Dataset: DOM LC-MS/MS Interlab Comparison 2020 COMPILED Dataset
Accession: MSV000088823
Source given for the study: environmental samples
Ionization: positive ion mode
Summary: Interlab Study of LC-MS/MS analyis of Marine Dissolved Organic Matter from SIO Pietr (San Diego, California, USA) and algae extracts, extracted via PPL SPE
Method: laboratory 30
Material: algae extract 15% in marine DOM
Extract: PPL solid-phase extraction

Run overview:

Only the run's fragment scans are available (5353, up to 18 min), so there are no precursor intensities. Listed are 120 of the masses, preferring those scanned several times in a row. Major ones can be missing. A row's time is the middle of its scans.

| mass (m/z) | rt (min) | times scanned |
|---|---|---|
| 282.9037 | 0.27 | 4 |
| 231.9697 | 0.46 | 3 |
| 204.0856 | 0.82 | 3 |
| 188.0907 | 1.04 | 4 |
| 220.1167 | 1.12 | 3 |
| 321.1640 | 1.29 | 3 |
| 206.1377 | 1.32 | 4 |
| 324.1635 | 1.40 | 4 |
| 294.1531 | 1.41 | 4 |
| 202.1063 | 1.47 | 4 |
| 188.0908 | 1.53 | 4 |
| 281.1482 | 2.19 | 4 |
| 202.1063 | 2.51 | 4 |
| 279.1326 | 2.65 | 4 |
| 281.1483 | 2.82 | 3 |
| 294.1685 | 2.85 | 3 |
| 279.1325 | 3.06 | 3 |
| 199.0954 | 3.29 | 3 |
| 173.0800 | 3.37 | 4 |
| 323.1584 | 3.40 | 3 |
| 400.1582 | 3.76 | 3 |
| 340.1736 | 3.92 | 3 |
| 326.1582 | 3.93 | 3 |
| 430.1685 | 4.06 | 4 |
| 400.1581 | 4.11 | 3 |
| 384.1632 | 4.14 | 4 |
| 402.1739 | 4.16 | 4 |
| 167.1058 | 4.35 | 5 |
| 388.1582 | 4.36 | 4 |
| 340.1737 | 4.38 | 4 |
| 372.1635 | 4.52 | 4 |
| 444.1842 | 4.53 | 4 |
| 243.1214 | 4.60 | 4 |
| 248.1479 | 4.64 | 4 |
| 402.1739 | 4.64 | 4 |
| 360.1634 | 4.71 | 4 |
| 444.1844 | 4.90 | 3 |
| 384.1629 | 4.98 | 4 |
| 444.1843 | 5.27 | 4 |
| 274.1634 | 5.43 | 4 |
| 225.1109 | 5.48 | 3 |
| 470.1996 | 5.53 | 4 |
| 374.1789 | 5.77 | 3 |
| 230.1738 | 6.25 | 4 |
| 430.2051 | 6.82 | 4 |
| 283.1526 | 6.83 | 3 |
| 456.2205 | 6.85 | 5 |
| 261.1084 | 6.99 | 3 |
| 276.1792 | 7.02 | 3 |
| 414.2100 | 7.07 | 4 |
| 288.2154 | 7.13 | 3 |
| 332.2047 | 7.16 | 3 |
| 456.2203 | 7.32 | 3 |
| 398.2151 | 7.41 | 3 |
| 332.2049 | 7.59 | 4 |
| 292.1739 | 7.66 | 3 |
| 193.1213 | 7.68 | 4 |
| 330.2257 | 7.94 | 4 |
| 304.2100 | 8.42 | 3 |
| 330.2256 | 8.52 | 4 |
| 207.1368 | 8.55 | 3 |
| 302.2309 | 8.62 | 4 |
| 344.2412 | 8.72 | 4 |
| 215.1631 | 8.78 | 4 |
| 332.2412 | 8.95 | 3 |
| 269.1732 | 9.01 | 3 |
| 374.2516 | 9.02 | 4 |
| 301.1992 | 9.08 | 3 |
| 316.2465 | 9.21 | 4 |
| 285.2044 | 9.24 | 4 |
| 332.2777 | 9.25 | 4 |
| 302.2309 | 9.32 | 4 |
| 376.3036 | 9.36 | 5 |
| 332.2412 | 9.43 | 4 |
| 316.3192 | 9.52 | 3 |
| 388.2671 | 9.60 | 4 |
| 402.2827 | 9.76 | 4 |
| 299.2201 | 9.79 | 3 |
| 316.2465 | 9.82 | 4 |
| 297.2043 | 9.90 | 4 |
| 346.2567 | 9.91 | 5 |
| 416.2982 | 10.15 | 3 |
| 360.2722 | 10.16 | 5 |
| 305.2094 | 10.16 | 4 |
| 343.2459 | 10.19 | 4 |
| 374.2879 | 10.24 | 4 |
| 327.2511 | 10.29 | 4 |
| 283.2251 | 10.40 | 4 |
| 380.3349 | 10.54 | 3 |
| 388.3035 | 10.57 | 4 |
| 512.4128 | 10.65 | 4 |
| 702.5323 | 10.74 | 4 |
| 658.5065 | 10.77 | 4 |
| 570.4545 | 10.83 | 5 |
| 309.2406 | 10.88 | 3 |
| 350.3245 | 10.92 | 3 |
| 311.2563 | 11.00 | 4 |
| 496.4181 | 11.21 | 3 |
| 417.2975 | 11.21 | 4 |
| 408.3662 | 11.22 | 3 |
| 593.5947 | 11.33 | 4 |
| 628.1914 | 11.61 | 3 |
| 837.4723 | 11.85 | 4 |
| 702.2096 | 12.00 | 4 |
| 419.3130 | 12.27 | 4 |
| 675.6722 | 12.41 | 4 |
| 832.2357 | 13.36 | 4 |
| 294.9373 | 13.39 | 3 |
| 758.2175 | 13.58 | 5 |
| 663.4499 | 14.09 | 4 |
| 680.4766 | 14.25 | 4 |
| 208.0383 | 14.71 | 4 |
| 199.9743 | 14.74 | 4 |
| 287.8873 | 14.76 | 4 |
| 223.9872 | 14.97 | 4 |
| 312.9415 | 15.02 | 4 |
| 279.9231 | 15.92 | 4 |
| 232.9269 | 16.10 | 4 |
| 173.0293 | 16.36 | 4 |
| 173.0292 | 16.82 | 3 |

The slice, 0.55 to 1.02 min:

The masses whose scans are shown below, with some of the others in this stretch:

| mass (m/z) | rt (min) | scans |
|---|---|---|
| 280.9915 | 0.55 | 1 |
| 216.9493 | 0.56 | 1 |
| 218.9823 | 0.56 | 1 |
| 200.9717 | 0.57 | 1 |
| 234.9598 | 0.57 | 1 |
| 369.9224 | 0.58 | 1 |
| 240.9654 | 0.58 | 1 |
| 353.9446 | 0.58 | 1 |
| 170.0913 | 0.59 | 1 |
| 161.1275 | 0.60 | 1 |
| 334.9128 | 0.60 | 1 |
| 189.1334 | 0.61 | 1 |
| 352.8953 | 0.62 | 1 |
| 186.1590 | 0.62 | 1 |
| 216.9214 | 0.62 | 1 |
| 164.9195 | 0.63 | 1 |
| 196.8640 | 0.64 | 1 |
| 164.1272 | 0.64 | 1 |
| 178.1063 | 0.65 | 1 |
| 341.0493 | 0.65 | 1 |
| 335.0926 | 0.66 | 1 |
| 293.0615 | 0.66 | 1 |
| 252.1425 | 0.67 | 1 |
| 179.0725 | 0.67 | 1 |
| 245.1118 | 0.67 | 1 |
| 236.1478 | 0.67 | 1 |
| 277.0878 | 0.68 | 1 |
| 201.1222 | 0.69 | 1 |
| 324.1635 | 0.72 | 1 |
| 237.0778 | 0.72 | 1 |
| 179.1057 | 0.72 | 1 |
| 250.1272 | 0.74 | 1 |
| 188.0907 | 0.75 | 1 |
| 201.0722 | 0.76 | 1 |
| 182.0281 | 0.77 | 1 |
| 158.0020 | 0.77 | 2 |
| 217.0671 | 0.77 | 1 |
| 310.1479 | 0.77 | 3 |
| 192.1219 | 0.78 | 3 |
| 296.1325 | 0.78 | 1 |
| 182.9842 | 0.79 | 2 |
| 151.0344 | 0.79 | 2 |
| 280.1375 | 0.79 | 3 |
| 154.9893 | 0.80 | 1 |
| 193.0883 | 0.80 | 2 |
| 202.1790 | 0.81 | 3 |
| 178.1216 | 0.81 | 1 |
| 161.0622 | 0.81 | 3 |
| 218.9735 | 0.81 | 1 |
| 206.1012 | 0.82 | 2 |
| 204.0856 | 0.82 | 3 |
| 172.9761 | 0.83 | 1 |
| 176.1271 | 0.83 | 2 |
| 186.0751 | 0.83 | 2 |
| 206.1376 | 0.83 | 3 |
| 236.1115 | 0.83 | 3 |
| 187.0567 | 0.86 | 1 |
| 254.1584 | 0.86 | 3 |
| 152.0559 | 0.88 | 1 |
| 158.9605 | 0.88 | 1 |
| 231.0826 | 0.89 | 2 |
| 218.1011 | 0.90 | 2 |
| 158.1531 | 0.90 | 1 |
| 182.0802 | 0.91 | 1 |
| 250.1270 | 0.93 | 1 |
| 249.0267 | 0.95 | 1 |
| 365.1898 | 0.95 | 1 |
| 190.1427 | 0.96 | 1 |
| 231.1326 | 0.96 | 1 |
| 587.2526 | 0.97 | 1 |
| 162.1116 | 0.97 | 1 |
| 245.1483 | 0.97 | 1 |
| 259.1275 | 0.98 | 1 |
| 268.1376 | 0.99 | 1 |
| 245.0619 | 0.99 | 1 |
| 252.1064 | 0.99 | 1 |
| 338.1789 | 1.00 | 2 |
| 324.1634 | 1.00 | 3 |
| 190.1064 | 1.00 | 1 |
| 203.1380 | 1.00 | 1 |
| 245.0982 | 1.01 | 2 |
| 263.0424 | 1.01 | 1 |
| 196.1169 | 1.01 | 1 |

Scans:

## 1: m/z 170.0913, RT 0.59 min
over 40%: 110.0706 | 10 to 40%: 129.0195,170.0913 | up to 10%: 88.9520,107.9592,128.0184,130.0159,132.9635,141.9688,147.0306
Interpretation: Ion formula probably C7H12N3O2+. The call may need more than this one scan. (p = 0.72).
Possible structures for C7H11N3O2 [M+H]+ (probability): Histidine methyl ester, COC(=O)C(N)Cc1c[nH]cn1 (0.19); CC(=O)OC(N)Cc1cnc[nH]1 (in silico) (0.03); not listed (0.78)
Peak formulas, by exact mass: 170.0913 C7H12N3O2+ (precursor); 110.0706 C5H8N3+ (loss of C2H4O2)

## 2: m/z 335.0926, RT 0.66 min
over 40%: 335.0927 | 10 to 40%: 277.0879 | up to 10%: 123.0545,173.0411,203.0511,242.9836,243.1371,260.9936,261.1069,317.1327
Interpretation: Losses from the precursor: C5H8O4 to 203.0511, C6H10O5 to 173.0411. By mass alone: 123.0545 C6H7N2O+.

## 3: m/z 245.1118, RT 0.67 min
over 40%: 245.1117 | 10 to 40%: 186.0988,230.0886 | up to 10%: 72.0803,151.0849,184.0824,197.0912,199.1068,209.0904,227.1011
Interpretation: Likely Palythine, COC1=C(NCC(=O)O)CC(O)(CO)CC1=N (C10H16N2O5, [M+H]+). (p = 0.78).
Possible structures for C10H16N2O5 [M+H]+ (probability): Palythine, COC1=C(NCC(=O)O)CC(O)(CO)CC1=N (0.78); not listed (0.22)
Peak formulas, by exact mass: 245.1117 C10H17N2O5+ (precursor); 230.0886 C9H14N2O5+•; 227.1011 C10H15N2O4+ (loss of H2O); 209.0904 C10H13N2O3+ (loss of 2 H2O); 199.1068 C9H15N2O3+ (loss of CH2O2); 197.0912 C9H13N2O3+ (loss of CH4O2); 151.0849 C8H11N2O+ (loss of C2H6O4); 72.0803 C4H10N+

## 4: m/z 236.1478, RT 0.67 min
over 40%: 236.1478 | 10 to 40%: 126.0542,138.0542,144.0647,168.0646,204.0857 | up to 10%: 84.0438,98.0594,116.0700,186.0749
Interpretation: Ion formula probably C10H22NO5+. The call may need more than this one scan. (p = 0.67).
Peak formulas, by exact mass: 236.1478 C10H22NO5+ (precursor); 138.0542 C7H8NO2+; 126.0542 C6H8NO2+; 116.0700 C5H10NO2+; 98.0594 C5H8NO+; 84.0438 C4H6NO+

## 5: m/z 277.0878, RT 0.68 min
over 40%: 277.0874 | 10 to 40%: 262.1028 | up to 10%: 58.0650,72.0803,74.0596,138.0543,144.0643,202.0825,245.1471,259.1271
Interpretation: By mass alone: 144.0643 C6H10NO3+, 74.0596 C3H8NO+, 72.0803 C4H10N+, 58.0650 C3H8N+.

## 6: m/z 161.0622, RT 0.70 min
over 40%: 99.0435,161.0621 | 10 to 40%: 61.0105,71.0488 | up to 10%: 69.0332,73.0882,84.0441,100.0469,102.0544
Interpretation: Ion formula probably C7H13O2S+. (p = 0.84).
Possible structures for C7H13O2S [M]+ (probability): [(E)-4-methoxy-4-oxobut-2-enyl]-dimethylsulfanium, COC(=O)C=CC[S+](C)C (0.10); C=C(C[S+](C)C)C(=O)OC (in silico) (0.05); CC(=O)C(=O)CC[S+](C)C (in silico) (0.04); not listed (0.81)
Peak formulas, by exact mass: 161.0621 C7H13O2S+ (precursor); 99.0435 C5H7O2+ (loss of C2H6S); 71.0488 C4H7O+ (loss of C3H6OS); 61.0105 C2H5S+

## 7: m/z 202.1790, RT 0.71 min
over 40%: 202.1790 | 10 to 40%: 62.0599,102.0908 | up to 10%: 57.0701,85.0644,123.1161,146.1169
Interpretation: Likely 4-Hydroxy-1-(2-hydroxyethyl)-2,2,6,6-tetramethylpiperidine, CC1(C)CC(O)CC(C)(C)N1CCO (C11H23NO2, [M+H]+). (p = 0.78).
Possible structures for C11H23NO2 [M+H]+ (probability): 4-Hydroxy-1-(2-hydroxyethyl)-2,2,6,6-tetramethylpiperidine, CC1(C)CC(O)CC(C)(C)N1CCO (0.78); 1-(2-hydroxyethyl)-2,2,5,6-tetramethylpiperidin-4-ol, CC1C(O)CC(C)(C)N(CCO)C1C (0.04); 1-(2-hydroxyethyl)-2,2,5,5-tetramethylpiperidin-4-ol, CC1(C)CN(CCO)C(C)(C)CC1O (0.04); not listed (0.14)
Peak formulas, by exact mass: 202.1790 C11H24NO2+ (precursor); 146.1169 C7H16NO2+ (loss of C4H8); 123.1161 C9H15+; 102.0908 C5H12NO+; 85.0644 C5H9O+; 62.0599 C2H8NO+

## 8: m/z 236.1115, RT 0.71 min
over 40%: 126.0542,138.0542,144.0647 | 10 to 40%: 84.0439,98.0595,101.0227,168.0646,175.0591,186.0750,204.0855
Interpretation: [M+H]+ of C9H17NO6; probably Methyl 2-acetamido-2-deoxy-glucopyranoside, COC1OC(CO)C(O)C(O)C1NC(C)=O or a near isomer. (p = 0.76).
Peak formulas, by exact mass: 204.0855 C8H14NO5+ (loss of CH4O); 186.0750 C8H12NO4+; 175.0591 C7H11O5+ (loss of C2H7NO); 168.0646 C8H10NO3+; 144.0647 C6H10NO3+ (loss of C3H8O3); 138.0542 C7H8NO2+; 126.0542 C6H8NO2+; 101.0227 C4H5O3+; 98.0595 C5H8NO+; 84.0439 C4H6NO+

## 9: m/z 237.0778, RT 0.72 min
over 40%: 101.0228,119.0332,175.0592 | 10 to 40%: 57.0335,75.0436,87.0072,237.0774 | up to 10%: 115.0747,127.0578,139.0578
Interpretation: Tentative formulas, best first: C9H17O5S+, score 0.78. The first would be C9H16O5S as [M+H]+. Under C9H17O5S+: assigned product ions: 175.0592 C7H11O5+, 139.0578 C8H11S+, 127.0578 C7H11S+, 119.0332 C4H7O4+, 115.0747 C6H11O2+, 101.0228 C4H5O3+, 87.0072 C3H3O3+, 75.0436 C3H7O2+, 57.0335 C3H5O+.

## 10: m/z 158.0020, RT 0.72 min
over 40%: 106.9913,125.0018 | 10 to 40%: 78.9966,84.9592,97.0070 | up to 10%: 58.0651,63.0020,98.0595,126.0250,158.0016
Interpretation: Reads as calcium adduct ion (CaC6H4N3+). (p = 0.67)

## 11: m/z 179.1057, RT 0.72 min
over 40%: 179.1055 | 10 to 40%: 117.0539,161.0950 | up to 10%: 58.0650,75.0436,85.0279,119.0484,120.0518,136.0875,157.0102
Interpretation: Likely formula C11H14O2 ([M+H]+, ion C11H15O2+).

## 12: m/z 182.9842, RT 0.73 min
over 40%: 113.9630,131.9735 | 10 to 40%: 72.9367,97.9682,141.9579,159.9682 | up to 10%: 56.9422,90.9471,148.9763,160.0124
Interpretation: Likely inorganic or metal-containing ion. (p = 0.80)

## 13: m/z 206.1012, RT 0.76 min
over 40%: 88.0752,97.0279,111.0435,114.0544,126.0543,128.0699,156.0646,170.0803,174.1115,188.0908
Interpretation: The ion is C8H16NO5+. (p = 1.00).
Peak formulas, by exact mass: 188.0908 C8H14NO4+ (loss of H2O); 170.0803 C8H12NO3+ (loss of 2 H2O); 156.0646 C7H10NO3+; 128.0699 C6H10NO2+ (loss of C2H6O3); 126.0543 C6H8NO2+; 114.0544 C5H8NO2+ (loss of C3H8O3); 111.0435 C6H7O2+; 97.0279 C5H5O2+; 88.0752 C4H10NO+

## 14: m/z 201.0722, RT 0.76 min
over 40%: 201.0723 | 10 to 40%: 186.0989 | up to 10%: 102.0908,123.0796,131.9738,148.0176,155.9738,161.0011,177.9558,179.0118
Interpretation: Ion formula probably C7H14NaO5+. Another ion of the same compound would help confirm this.

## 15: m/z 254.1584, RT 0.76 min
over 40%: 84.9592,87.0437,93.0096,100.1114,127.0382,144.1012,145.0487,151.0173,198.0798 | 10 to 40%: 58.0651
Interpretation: Ion formula probably C10H24NO6+. Another ion of the same compound would help confirm this.

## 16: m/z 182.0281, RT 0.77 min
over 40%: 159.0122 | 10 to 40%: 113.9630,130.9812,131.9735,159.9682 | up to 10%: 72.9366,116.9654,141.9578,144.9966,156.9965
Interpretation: Likely inorganic or metal-containing ion. This scan alone may not settle the call. (p = 0.78)

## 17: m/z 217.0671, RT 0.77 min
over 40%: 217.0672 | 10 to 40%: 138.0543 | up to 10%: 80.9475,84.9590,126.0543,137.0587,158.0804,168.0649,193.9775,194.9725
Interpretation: Likely formula C7H14O6 ([M+Na]+, ion C7H14NaO6+).

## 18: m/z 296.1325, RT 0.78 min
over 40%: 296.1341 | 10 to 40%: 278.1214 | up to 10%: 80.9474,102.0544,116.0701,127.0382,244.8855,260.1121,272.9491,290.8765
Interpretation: Losses from the precursor: H2O to 278.1214, 2 H2O to 260.1121, C6H12O6 to 116.0701. By mass alone: 127.0382 C6H7O3+, 116.0701 C5H10NO2+, 102.0544 C4H8NO2+.

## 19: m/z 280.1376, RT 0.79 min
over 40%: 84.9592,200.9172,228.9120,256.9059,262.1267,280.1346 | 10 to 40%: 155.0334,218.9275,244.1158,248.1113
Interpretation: Losses from the precursor: H2O to 262.1267, CH4O to 248.1113, 2 H2O to 244.1158.

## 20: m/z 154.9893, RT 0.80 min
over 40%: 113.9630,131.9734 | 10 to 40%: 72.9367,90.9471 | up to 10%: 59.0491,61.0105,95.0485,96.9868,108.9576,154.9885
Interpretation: Likely inorganic or metal-containing ion. (p = 0.80)

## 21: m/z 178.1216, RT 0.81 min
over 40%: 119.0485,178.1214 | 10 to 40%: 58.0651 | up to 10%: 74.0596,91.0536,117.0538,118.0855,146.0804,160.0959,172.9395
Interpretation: Likely formula C11H15NO ([M+H]+, ion C11H16NO+). (p = 0.85).
Peak formulas, by exact mass: 178.1214 C11H16NO+ (precursor); 119.0485 C8H7O+ (loss of C3H9N); 91.0536 C7H7+ (loss of C4H9NO); 74.0596 C3H8NO+; 58.0651 C3H8N+

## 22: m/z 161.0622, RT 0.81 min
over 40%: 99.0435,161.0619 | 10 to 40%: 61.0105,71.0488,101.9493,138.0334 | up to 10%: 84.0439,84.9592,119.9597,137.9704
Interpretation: Ion formula probably C7H13O2S+. This scan alone may not settle the call. (p = 0.74).
Peak formulas, by exact mass: 161.0619 C7H13O2S+ (precursor); 99.0435 C5H7O2+ (loss of C2H6S); 71.0488 C4H7O+ (loss of C3H6OS); 61.0105 C2H5S+

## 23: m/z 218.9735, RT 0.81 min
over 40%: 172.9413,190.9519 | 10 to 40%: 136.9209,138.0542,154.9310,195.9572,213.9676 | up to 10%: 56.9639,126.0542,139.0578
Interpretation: Likely inorganic or metal-containing ion. This scan alone may not settle the call. (p = 0.78)

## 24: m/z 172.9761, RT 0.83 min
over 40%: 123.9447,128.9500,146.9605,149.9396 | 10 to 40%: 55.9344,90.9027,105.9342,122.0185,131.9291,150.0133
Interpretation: Likely inorganic or metal-containing ion. (p = 0.80)

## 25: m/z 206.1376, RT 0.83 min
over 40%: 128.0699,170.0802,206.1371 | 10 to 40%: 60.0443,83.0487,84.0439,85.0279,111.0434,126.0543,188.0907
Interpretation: The ion is C9H20NO4+. (p = 1.00).
Peak formulas, by exact mass: 206.1371 C9H20NO4+ (precursor); 128.0699 C6H10NO2+; 126.0543 C6H8NO2+; 111.0434 C6H7O2+; 85.0279 C4H5O2+; 84.0439 C4H6NO+; 83.0487 C5H7O+; 60.0443 C2H6NO+

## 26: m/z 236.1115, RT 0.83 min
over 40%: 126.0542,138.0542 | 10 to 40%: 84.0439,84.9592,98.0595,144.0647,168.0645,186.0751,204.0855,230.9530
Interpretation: [M+H]+ of C9H17NO6; probably Methyl 2-acetamido-2-deoxy-glucopyranoside, COC1OC(CO)C(O)C(O)C1NC(C)=O or a near isomer. (p = 0.75). Class: Organooxygen compounds.
Peak formulas, by exact mass: 204.0855 C8H14NO5+ (loss of CH4O); 186.0751 C8H12NO4+; 168.0645 C8H10NO3+; 144.0647 C6H10NO3+ (loss of C3H8O3); 138.0542 C7H8NO2+; 126.0542 C6H8NO2+; 98.0595 C5H8NO+; 84.0439 C4H6NO+

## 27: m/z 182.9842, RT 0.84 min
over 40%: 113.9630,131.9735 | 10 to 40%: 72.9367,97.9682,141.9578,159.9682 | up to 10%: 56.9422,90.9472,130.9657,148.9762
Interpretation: Likely inorganic or metal-containing ion. (p = 0.80)

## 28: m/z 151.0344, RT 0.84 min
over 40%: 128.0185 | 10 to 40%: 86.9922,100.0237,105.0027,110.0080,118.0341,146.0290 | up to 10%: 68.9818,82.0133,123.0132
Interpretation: Reads as magnesium adduct ion (MgC5H7N2O2+). (p = 0.79)

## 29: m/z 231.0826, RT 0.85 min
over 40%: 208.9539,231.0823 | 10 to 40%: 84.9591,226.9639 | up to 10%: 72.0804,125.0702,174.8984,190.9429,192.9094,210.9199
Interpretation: Ion formula probably C8H16NaO6+. This scan alone may not settle the call.

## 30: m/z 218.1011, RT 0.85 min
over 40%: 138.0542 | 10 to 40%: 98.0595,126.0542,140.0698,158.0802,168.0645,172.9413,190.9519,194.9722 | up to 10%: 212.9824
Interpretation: The ion is C9H16NO5+. (p = 1.00).
Peak formulas, by exact mass: 168.0645 C8H10NO3+; 158.0802 C7H12NO3+ (loss of C2H4O2); 140.0698 C7H10NO2+ (loss of C2H6O3); 138.0542 C7H8NO2+; 126.0542 C6H8NO2+ (loss of C3H8O3); 98.0595 C5H8NO+

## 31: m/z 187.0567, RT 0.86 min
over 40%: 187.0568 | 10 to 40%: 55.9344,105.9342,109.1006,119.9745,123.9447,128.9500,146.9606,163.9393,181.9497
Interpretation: Likely inorganic or metal-containing ion. (p = 0.80)

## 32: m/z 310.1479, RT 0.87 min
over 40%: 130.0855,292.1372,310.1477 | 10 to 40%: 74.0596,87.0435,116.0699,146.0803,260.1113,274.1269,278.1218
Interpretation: Likely formula C12H23NO8 ([M+H]+, ion C12H24NO8+). (p = 0.99).
Peak formulas, by exact mass: 310.1477 C12H24NO8+ (precursor); 292.1372 C12H22NO7+ (loss of H2O); 278.1218 C11H20NO7+ (loss of CH4O); 274.1269 C12H20NO6+ (loss of 2 H2O); 260.1113 C11H18NO6+; 146.0803 C6H12NO3+; 130.0855 C6H12NO2+; 116.0699 C5H10NO2+; 87.0435 C4H7O2+; 74.0596 C3H8NO+

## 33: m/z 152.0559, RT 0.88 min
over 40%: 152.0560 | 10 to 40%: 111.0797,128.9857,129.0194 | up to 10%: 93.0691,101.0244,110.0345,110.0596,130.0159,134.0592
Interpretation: The ion is C5H6N5O+. This scan alone may not settle the call.

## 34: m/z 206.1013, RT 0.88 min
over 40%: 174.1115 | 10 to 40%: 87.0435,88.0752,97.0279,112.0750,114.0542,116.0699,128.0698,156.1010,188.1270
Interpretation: Likely formula C8H15NO5 ([M+H]+, ion C8H16NO5+). This scan alone may not settle the call. (p = 0.88).
Peak formulas, by exact mass: 128.0698 C6H10NO2+ (loss of C2H6O3); 116.0699 C5H10NO2+ (loss of C3H6O3); 114.0542 C5H8NO2+ (loss of C3H8O3); 112.0750 C6H10NO+ (loss of C2H6O4); 97.0279 C5H5O2+; 88.0752 C4H10NO+; 87.0435 C4H7O2+

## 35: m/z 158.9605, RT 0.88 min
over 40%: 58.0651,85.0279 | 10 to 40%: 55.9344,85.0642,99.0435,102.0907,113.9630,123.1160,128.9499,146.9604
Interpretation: Likely inorganic or metal-containing ion. This scan alone may not settle the call. (p = 0.78)

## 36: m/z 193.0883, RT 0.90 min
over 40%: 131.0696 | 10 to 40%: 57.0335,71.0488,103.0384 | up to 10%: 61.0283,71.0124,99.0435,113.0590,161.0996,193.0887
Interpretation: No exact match. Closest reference: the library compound, C[S+](C)CCC(O)CC(=O)[O-] ([M+H]+ 179.0736), shifted by +14.0157 (+CH2). That gives C8H16O3S ([M+H]+). Most simply one more CH2 (methylated form or homolog), position undetermined. The formula is firmer than the structure.
Peak formulas, by exact mass: 193.0887 C8H17O3S+ (precursor); 131.0696 C6H11O3+ (loss of C2H6S); 113.0590 C6H9O2+; 103.0384 C4H7O3+ (loss of C4H10S); 99.0435 C5H7O2+; 71.0488 C4H7O+; 71.0124 C3H3O2+; 61.0283 C2H5O2+; 57.0335 C3H5O+

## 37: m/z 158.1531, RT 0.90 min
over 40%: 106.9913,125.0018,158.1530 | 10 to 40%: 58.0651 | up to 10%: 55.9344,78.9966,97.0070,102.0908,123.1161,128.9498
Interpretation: Ion formula probably C9H20NO+. The call may need more than this one scan.

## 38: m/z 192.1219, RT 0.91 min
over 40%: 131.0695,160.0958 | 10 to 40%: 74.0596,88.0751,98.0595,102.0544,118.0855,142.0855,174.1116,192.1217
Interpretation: The ion is C8H18NO4+. (p = 1.00).
Peak formulas, by exact mass: 192.1217 C8H18NO4+ (precursor); 174.1116 C8H16NO3+ (loss of H2O); 160.0958 C7H14NO3+ (loss of CH4O); 142.0855 C7H12NO2+; 131.0695 C6H11O3+ (loss of C2H7NO); 118.0855 C5H12NO2+ (loss of C3H6O2); 102.0544 C4H8NO2+ (loss of C4H10O2); 98.0595 C5H8NO+; 88.0751 C4H10NO+; 74.0596 C3H8NO+

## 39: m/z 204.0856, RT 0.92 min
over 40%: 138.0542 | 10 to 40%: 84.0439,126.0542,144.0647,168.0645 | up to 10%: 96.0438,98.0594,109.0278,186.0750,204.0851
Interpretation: The ion is C8H14NO5+. Possibly formed in the source. (p = 1.00).
Peak formulas, by exact mass: 204.0851 C8H14NO5+ (precursor); 186.0750 C8H12NO4+ (loss of H2O); 168.0645 C8H10NO3+ (loss of 2 H2O); 144.0647 C6H10NO3+ (loss of C2H4O2); 138.0542 C7H8NO2+; 126.0542 C6H8NO2+ (loss of C2H6O3); 98.0594 C5H8NO+; 96.0438 C5H6NO+; 84.0439 C4H6NO+

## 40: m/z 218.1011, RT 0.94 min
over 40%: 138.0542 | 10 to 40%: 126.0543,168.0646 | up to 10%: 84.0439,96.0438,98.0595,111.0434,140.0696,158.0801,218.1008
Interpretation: [M+H-H2O]+ of C9H17NO6; a weak lead is COC1C(CO)OC(O)C(NC(C)=O)C1O or something close to it. (p = 0.50).
Possible structures for C9H17NO6 [M+H-H2O]+ (probability): COC1C(CO)OC(O)C(NC(C)=O)C1O (0.16); COC1C(O)C(CO)OC(O)C1NC(C)=O (0.16); COCC1OC(O)C(NC(C)=O)C(O)C1O (0.09); Methyl 2-acetamido-2-deoxy-glucopyranoside, COC1OC(CO)C(O)C(O)C1NC(C)=O (0.07); not listed (0.52)
Peak formulas, by exact mass: 218.1008 C9H16NO5+ (precursor); 168.0646 C8H10NO3+; 138.0542 C7H8NO2+; 126.0543 C6H8NO2+ (loss of C3H8O3); 98.0595 C5H8NO+; 96.0438 C5H6NO+

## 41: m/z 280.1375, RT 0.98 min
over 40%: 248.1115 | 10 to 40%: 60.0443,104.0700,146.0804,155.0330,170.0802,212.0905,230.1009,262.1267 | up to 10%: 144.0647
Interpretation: Likely formula C11H21NO7 ([M+H]+, ion C11H22NO7+). (p = 0.96).
Peak formulas, by exact mass: 262.1267 C11H20NO6+ (loss of H2O); 248.1115 C10H18NO6+ (loss of CH4O); 230.1009 C10H16NO5+; 212.0905 C10H14NO4+; 170.0802 C8H12NO3+; 146.0804 C6H12NO3+; 144.0647 C6H10NO3+; 104.0700 C4H10NO2+; 60.0443 C2H6NO+

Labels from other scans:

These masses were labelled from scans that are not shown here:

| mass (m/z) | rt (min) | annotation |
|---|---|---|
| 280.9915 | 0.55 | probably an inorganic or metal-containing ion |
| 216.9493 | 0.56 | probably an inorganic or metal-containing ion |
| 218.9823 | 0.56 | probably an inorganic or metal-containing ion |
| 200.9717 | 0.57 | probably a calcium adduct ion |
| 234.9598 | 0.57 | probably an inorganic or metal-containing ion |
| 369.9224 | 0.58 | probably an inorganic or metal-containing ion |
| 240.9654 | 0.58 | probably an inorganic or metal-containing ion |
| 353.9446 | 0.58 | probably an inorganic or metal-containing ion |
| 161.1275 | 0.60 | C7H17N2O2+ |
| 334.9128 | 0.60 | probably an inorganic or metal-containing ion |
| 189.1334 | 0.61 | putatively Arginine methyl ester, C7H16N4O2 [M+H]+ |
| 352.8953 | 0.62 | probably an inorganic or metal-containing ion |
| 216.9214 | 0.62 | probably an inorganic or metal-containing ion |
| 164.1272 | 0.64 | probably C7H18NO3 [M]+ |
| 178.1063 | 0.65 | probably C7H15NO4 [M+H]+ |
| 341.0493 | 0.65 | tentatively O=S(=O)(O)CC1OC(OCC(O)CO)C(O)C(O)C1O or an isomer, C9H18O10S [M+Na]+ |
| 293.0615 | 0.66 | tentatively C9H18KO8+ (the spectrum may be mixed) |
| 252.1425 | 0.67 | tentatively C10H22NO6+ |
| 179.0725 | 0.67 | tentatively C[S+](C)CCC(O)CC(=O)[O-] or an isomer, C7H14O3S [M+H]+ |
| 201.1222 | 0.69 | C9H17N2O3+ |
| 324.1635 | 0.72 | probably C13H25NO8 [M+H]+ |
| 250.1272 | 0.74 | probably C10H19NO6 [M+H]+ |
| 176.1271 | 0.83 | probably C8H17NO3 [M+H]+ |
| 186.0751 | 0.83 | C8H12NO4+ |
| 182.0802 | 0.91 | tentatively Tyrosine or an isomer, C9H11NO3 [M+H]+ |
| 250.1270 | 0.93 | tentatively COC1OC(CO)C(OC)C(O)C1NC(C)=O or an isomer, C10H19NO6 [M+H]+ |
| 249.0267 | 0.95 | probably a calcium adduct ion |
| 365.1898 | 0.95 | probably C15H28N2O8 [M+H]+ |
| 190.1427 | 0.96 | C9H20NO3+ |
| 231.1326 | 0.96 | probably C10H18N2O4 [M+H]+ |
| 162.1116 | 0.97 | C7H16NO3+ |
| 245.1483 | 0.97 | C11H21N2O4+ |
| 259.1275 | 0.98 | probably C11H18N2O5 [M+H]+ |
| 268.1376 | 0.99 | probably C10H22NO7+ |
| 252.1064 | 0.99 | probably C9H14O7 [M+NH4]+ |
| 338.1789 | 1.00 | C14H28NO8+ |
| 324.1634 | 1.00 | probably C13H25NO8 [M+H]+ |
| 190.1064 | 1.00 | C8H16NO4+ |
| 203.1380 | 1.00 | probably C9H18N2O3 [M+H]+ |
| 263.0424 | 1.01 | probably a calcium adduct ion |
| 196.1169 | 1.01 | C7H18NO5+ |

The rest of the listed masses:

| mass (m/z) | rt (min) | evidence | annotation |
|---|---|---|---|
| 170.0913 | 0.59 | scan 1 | tentatively C7H12N3O2+ |
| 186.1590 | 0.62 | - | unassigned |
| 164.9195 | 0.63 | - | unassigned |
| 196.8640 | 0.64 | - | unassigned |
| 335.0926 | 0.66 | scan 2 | unassigned |
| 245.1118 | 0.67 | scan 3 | likely Palythine, C10H16N2O5 [M+H]+ |
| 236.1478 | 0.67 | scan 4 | tentatively C10H22NO5+ |
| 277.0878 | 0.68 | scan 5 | unassigned |
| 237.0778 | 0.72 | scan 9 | unassigned |
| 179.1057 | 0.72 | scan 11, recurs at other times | probably C11H14O2 [M+H]+ (perhaps background, or a peak's tail) |
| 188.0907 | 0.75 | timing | probably [M+H-H2O]+ of the molecule that gives 206.1012 (C8H15NO5) |
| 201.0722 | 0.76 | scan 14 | tentatively C7H14NaO5+ |
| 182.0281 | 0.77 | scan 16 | probably an inorganic or metal-containing ion |
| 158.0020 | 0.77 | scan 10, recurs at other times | probably a calcium adduct ion (perhaps background, or a peak's tail) |
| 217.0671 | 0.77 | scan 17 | probably C7H14O6 [M+Na]+ |
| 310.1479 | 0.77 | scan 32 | probably C12H23NO8 [M+H]+ |
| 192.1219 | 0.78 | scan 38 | C8H18NO4+ |
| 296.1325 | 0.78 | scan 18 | unassigned |
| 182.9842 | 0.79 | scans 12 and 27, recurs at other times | probably an inorganic or metal-containing ion (perhaps background, or a peak's tail) |
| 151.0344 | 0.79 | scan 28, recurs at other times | probably a magnesium adduct ion (perhaps background, or a peak's tail) |
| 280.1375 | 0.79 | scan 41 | probably C11H21NO7 [M+H]+ |
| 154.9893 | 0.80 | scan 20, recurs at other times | probably an inorganic or metal-containing ion (perhaps background, or a peak's tail) |
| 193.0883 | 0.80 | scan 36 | probably C8H16O3S [M+H]+ |
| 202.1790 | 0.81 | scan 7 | likely 4-Hydroxy-1-(2-hydroxyethyl)-2,2,6,6-tetramethylpiperidine, C11H23NO2 [M+H]+, usually a lab contaminant |
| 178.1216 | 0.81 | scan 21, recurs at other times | probably C11H15NO [M+H]+ (perhaps background, or a peak's tail) |
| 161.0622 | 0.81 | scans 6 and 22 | tentatively C7H13O2S+ |
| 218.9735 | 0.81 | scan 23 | probably an inorganic or metal-containing ion |
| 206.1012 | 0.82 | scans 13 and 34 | probably C8H15NO5 [M+H]+ |
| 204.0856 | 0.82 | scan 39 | C8H14NO5+ |
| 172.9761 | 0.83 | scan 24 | probably an inorganic or metal-containing ion |
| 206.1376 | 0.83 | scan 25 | C9H20NO4+ |
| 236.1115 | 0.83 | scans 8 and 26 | likely Methyl 2-acetamido-2-deoxy-glucopyranoside or an isomer, C9H17NO6 [M+H]+ |
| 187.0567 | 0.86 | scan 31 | probably an inorganic or metal-containing ion |
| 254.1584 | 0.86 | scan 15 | tentatively C10H24NO6+ |
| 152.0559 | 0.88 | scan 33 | probably C5H6N5O+ |
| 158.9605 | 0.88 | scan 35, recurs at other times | probably an inorganic or metal-containing ion (perhaps background, or a peak's tail) |
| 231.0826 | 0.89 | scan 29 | tentatively C8H16NaO6+ |
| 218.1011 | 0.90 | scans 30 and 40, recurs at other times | tentatively COC1C(CO)OC(O)C(NC(C)=O)C1O or an isomer, C9H17NO6 [M+H-H2O]+ (perhaps background, or a peak's tail) |
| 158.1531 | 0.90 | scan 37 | tentatively C9H20NO+ |
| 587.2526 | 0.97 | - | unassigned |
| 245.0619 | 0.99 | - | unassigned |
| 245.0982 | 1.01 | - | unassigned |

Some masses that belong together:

- At 0.82 min, 2 masses probably come from one molecule, C8H15NO5: 206.1012 [M+H]+ and 188.0907 [M+H-H2O]+.